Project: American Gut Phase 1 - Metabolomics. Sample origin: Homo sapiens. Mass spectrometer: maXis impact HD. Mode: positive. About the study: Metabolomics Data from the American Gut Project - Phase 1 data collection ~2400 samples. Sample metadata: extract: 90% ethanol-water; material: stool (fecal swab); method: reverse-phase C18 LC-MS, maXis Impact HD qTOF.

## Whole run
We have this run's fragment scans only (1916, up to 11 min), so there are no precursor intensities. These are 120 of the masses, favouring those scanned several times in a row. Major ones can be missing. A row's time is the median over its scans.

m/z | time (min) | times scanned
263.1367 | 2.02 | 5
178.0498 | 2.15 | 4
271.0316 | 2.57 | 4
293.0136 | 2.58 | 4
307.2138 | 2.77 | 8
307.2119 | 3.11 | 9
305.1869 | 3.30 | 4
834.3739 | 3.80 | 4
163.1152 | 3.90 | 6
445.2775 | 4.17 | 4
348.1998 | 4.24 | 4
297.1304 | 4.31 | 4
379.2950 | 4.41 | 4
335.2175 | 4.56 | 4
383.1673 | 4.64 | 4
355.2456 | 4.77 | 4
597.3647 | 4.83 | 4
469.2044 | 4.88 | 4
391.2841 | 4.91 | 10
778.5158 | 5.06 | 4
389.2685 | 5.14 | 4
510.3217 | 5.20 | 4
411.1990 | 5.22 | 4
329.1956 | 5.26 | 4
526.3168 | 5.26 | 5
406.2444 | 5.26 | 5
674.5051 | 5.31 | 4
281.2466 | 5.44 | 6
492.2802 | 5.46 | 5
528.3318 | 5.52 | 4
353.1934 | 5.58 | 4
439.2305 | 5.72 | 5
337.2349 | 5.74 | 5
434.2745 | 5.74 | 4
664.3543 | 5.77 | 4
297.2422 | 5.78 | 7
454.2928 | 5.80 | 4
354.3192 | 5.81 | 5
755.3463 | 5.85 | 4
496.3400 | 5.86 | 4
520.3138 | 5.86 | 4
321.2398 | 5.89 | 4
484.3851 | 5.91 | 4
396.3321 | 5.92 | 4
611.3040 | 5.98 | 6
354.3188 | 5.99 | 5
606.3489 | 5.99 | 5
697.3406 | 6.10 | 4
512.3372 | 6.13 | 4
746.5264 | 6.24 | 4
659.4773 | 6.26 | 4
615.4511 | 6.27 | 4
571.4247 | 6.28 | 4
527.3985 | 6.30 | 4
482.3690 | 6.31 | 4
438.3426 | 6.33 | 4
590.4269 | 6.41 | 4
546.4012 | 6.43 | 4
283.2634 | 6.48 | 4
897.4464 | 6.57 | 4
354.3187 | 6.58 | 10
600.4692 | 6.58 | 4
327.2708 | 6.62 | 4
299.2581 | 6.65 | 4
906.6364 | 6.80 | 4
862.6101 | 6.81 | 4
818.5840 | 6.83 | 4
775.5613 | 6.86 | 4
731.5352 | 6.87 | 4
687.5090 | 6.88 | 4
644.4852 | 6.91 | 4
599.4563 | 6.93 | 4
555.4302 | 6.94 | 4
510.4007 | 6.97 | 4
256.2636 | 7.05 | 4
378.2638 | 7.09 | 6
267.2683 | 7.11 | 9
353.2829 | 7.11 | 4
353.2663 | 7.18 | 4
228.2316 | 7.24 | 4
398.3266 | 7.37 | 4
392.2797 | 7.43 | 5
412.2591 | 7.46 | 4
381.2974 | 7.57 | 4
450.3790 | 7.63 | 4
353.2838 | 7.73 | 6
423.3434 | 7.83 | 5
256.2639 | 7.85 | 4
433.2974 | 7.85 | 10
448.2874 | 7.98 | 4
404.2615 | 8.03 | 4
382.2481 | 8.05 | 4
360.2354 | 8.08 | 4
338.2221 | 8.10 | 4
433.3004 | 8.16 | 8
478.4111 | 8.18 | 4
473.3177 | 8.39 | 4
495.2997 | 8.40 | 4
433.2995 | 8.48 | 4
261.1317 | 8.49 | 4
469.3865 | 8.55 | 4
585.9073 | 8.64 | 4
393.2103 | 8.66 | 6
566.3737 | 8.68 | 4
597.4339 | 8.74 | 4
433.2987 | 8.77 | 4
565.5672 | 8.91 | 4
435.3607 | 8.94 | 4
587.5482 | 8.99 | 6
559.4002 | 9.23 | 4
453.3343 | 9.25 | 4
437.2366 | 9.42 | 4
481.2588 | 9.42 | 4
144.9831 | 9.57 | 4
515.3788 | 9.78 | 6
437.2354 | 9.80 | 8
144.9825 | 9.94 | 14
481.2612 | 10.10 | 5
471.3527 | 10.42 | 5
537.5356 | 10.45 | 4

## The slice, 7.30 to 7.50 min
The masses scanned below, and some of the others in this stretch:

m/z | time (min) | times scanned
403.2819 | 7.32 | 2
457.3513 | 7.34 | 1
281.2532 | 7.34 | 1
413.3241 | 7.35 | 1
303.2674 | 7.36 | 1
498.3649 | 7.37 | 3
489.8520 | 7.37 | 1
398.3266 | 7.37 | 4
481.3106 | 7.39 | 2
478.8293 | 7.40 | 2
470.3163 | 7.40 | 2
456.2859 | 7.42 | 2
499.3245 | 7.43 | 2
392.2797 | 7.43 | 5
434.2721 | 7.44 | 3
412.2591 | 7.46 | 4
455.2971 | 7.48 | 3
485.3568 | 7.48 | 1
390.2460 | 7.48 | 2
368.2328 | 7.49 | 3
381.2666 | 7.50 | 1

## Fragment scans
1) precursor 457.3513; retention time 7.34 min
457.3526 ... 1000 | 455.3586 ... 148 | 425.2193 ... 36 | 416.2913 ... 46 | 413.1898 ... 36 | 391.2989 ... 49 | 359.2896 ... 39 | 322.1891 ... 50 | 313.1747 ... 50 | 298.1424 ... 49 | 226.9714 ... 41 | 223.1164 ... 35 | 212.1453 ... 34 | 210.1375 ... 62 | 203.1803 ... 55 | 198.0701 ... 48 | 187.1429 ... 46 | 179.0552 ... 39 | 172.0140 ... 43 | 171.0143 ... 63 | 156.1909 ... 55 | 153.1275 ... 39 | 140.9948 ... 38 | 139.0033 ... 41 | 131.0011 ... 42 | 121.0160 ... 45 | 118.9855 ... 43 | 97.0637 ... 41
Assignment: Best ion formula, uncertain: C26H49O6+. A better scan would help confirm this.

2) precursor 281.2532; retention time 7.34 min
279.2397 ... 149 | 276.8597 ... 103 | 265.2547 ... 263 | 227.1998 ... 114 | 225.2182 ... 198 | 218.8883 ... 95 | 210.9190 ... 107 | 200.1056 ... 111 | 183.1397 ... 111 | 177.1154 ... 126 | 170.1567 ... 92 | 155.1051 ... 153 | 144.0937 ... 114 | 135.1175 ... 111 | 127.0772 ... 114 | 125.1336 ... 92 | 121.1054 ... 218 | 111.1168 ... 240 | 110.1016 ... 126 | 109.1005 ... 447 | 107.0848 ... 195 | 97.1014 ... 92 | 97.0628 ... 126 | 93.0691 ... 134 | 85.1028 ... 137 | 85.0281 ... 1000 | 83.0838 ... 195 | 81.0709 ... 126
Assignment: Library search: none. No formula scored well.

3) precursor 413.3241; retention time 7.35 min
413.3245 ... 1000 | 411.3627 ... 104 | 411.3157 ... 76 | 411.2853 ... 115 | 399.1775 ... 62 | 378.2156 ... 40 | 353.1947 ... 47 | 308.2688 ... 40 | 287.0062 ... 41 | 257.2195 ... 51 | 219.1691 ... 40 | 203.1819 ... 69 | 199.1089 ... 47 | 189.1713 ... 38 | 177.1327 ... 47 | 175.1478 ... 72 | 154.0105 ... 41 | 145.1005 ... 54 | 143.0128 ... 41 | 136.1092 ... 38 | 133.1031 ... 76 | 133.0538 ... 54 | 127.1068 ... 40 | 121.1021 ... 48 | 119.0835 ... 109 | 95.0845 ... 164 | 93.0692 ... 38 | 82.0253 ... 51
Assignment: Best ion formula, uncertain: C24H45O5+. A better scan would help confirm this.

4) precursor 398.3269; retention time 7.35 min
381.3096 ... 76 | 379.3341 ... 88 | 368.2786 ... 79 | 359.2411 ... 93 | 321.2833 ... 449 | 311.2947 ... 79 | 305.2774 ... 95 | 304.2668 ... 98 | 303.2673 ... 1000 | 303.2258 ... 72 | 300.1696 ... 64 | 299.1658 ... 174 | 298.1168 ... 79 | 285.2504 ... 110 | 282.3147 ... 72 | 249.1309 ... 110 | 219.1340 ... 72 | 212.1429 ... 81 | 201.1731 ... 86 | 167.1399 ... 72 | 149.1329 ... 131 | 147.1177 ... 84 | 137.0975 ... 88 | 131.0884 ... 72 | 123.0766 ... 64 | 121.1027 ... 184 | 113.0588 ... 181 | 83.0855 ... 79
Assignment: Best ion formula, uncertain: C23H44NO4+.
Peaks: m/z 83.0855 C6H11+; m/z 113.0588 C6H9O2+; m/z 149.1329 C11H17+; m/z 212.1429 C15H18N+; m/z 282.3147 C19H40N+; m/z 303.2673 C21H35O+; m/z 311.2947 C20H39O2+ loss of C3H5NO2; m/z 368.2786 C21H38NO4+ loss of C2H6

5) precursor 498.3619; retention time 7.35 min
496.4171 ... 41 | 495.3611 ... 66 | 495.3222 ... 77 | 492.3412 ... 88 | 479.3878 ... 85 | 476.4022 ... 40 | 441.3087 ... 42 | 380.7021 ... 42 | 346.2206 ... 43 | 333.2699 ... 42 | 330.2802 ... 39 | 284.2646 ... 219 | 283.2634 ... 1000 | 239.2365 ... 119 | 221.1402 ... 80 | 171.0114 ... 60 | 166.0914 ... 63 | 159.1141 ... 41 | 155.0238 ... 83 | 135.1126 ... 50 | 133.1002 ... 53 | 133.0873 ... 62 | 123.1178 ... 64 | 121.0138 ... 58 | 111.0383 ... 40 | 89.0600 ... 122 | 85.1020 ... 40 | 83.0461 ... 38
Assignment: Best ion formula, uncertain: C28H52NO4S+.
Peaks: m/z 133.1002 C10H13+; m/z 171.0114 C7H7O3S+; m/z 239.2365 C16H31O+; m/z 283.2634 C18H35O2+

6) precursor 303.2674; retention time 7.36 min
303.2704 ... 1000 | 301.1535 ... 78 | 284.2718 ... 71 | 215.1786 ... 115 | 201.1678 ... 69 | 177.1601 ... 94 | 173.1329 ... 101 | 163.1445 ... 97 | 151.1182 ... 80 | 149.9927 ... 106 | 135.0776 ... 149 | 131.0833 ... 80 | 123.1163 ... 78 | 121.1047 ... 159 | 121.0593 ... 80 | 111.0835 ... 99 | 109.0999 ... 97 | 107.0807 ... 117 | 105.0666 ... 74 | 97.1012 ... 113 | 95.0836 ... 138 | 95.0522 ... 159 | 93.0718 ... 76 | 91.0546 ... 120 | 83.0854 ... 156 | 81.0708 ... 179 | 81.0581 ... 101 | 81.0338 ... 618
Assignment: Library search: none. Candidate ion formulas, none certain: C21H35O+, score 0.26. By mass alone: 173.1329 C13H17+, 123.1163 C9H15+, 97.1012 C7H13+, 91.0546 C7H7+, 83.0854 C6H11+, 81.0338 C5H5O+. Possible markers: 91.0546 (benzyl or tropylium).

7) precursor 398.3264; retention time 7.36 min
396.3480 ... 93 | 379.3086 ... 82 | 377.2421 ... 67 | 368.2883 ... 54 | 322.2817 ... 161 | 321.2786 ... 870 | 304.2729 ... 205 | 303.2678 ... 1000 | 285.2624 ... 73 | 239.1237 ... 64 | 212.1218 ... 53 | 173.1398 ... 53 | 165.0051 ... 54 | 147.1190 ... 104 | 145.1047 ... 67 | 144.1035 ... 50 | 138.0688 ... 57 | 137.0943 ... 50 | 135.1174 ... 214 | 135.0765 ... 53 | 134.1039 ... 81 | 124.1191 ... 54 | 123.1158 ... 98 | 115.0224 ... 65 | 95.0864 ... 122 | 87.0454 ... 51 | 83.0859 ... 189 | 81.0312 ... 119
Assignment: Best ion formula, uncertain: C23H44NO4+. A better scan would help confirm this.
Peaks: m/z 83.0859 C6H11+; m/z 123.1158 C9H15+; m/z 135.1174 C10H15+; m/z 303.2678 C21H35O+; m/z 321.2786 C21H37O2+ loss of C2H7NO2

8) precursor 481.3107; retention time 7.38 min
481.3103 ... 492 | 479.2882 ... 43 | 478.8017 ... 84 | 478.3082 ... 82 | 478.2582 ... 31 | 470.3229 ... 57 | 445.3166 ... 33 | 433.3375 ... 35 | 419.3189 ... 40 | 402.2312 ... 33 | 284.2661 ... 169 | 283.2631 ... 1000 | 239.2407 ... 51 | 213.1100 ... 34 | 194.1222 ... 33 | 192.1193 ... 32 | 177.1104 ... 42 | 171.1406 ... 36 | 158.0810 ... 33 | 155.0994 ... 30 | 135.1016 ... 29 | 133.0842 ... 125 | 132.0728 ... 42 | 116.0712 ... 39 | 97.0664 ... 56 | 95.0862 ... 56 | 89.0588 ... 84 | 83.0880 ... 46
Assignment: Best ion formula, uncertain: C25H46NaO7+. The call may need more than this one scan.
Peaks: m/z 95.0862 C7H11+; m/z 283.2631 C18H35O2+; m/z 481.3103 C25H46NaO7+ (precursor)

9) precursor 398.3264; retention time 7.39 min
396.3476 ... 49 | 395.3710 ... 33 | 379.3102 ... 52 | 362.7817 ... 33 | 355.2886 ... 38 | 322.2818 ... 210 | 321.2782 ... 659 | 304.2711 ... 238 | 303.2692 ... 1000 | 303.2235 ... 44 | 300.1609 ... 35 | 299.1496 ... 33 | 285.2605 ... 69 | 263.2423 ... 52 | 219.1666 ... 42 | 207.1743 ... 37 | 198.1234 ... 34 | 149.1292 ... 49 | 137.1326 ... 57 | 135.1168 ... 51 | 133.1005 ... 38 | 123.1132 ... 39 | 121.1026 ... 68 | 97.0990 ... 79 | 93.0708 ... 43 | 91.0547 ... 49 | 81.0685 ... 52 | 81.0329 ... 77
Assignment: Best ion formula, uncertain: C23H44NO4+. A better scan would help confirm this.
Peaks: m/z 81.0329 C5H5O+; m/z 91.0547 C7H7+; m/z 135.1168 C10H15+; m/z 137.1326 C10H17+; m/z 303.2692 C21H35O+; m/z 321.2782 C21H37O2+ loss of C2H7NO2

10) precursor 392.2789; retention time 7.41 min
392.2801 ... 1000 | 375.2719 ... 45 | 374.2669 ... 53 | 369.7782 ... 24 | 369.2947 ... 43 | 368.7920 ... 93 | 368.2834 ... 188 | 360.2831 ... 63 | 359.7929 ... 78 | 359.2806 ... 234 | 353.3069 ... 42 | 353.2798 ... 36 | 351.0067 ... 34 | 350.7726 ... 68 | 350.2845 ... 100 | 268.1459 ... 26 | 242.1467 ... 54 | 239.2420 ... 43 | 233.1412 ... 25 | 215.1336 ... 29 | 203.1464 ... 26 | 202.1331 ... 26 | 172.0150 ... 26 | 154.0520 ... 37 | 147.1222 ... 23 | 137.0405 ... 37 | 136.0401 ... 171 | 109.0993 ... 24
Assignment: The ion is C23H38NO4+. A better scan would help confirm this.

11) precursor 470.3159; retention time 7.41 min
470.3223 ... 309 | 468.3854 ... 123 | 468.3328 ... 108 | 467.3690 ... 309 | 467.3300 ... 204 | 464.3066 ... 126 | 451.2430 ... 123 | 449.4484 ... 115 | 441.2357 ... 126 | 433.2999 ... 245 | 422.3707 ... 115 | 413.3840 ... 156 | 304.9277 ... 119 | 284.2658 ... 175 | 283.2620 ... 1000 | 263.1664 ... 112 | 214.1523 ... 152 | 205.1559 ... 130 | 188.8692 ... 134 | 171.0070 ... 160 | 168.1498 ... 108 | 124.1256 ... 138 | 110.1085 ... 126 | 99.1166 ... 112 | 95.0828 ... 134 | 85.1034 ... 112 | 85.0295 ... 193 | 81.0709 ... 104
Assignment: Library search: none. No formula scored well. By mass alone: 99.1166 C7H15+.

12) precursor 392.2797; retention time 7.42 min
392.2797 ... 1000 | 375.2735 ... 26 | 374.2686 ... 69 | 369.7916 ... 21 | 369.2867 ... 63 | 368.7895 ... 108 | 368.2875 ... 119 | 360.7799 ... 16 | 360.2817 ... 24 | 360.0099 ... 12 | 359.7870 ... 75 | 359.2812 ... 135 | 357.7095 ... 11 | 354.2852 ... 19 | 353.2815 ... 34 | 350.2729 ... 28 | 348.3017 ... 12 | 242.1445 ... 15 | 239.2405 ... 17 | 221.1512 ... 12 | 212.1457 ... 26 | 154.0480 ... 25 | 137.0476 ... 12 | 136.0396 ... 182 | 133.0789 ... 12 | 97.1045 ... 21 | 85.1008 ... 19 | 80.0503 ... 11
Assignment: The ion is C23H38NO4+.

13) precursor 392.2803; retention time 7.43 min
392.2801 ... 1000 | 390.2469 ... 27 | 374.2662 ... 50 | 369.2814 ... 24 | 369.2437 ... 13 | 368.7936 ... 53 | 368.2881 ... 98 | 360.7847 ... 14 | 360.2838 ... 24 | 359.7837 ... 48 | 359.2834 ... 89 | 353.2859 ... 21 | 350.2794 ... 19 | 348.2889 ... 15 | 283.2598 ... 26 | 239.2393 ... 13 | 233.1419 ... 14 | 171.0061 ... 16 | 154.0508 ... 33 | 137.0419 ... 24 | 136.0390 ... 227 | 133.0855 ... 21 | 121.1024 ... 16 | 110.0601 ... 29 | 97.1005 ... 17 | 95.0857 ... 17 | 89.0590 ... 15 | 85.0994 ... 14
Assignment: C23H38NO4+; most likely C23H37NO4 as [M+H]+. No structure assigned.

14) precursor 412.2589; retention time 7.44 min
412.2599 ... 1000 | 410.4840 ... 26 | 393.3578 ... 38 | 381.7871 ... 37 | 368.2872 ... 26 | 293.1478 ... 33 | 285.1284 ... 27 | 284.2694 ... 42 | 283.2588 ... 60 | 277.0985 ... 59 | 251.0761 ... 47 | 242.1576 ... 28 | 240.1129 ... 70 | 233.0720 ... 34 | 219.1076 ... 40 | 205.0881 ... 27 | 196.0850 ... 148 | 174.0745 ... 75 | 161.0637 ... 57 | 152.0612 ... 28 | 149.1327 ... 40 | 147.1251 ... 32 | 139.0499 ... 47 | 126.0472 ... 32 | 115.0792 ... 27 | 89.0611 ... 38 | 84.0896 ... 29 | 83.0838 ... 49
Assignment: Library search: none. No formula scored well. By mass alone: 149.1327 C11H17+, 139.0499 C6H7N2O2+.

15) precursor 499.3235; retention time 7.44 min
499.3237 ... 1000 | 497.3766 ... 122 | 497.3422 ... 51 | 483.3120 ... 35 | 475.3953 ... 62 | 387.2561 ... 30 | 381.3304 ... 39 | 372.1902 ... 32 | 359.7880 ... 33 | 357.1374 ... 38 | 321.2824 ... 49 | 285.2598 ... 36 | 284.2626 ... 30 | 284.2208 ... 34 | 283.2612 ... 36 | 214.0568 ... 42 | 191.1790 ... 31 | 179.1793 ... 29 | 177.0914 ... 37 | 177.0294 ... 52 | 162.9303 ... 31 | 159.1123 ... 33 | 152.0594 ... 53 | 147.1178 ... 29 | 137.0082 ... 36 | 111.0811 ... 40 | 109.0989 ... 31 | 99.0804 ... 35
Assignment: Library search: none. No formula scored well. By mass alone: 111.0811 C7H11O+, 99.0804 C6H11O+.

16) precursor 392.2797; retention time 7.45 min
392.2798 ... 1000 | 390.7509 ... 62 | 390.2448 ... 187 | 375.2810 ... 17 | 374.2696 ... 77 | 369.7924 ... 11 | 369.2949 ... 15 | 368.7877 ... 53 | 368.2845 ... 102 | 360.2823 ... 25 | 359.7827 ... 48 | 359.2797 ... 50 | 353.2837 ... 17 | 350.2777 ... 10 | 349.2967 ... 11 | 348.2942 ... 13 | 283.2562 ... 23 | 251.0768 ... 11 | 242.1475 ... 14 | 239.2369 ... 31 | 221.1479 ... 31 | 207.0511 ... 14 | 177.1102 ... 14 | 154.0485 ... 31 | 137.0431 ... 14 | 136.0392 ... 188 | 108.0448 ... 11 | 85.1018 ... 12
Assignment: The ion is C23H38NO4+. A better scan would help confirm this.

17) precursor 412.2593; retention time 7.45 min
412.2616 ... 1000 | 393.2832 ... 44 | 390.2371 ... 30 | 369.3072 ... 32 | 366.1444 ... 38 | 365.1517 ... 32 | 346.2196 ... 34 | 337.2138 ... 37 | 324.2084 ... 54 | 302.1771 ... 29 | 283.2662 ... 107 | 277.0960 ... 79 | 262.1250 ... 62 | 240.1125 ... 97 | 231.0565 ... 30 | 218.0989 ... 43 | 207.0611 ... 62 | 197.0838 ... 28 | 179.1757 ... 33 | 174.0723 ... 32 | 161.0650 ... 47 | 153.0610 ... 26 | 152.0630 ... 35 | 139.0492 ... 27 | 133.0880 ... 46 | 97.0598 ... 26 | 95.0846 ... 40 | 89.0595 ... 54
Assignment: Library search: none. No formula scored well. By mass alone: 139.0492 C6H7N2O2+, 95.0846 C7H11+, 89.0595 C4H9O2+. Possible markers: 89.0595 (polyethylene glycol unit).

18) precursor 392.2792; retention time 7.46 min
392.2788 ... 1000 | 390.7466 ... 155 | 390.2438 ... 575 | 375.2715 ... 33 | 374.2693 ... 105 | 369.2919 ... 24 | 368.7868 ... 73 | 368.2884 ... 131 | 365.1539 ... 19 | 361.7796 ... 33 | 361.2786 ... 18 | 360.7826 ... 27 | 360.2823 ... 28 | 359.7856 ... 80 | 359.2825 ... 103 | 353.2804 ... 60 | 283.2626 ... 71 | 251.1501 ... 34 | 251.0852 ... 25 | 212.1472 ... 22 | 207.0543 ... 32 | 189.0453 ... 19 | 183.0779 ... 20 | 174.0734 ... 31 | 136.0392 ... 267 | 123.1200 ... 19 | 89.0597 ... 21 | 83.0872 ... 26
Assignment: The ion is C23H38NO4+. A better scan would help confirm this.

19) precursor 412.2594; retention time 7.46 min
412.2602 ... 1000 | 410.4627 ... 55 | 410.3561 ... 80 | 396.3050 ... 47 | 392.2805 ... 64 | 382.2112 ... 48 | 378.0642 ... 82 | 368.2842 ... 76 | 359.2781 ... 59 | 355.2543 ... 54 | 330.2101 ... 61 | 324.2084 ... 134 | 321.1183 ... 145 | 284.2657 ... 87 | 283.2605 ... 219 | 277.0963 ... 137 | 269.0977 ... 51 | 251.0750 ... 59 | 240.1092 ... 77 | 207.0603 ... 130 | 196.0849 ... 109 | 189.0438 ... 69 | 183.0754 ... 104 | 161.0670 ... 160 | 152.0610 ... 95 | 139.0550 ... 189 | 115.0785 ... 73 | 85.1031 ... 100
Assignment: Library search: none. No formula scored well. By mass alone: 139.0550 C11H7+.

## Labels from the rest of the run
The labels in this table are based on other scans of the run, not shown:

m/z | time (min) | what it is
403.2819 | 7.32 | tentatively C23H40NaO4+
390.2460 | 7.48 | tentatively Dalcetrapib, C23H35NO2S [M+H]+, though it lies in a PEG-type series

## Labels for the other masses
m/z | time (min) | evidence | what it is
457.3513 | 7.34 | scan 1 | tentatively C26H49O6+
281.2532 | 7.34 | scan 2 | unknown
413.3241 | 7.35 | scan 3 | tentatively C24H45O5+
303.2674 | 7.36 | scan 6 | unknown
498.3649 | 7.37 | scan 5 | tentatively C28H52NO4S+
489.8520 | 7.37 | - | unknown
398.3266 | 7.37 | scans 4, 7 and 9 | tentatively C23H44NO4+
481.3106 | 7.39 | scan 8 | tentatively C25H46NaO7+
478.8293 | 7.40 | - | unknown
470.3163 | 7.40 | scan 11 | unknown
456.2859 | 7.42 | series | likely an ethoxylated polymer, in a series with steps of C2H4O
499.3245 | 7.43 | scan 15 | unknown
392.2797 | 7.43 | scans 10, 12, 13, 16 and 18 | probably C23H37NO4 [M+H]+
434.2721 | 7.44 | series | likely an ethoxylated polymer, in a series with steps of C2H4O
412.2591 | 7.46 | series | likely an ethoxylated polymer, in a series with steps of C2H4O
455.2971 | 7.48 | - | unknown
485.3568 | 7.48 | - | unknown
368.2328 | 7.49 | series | likely an ethoxylated polymer, in a series with steps of C2H4O
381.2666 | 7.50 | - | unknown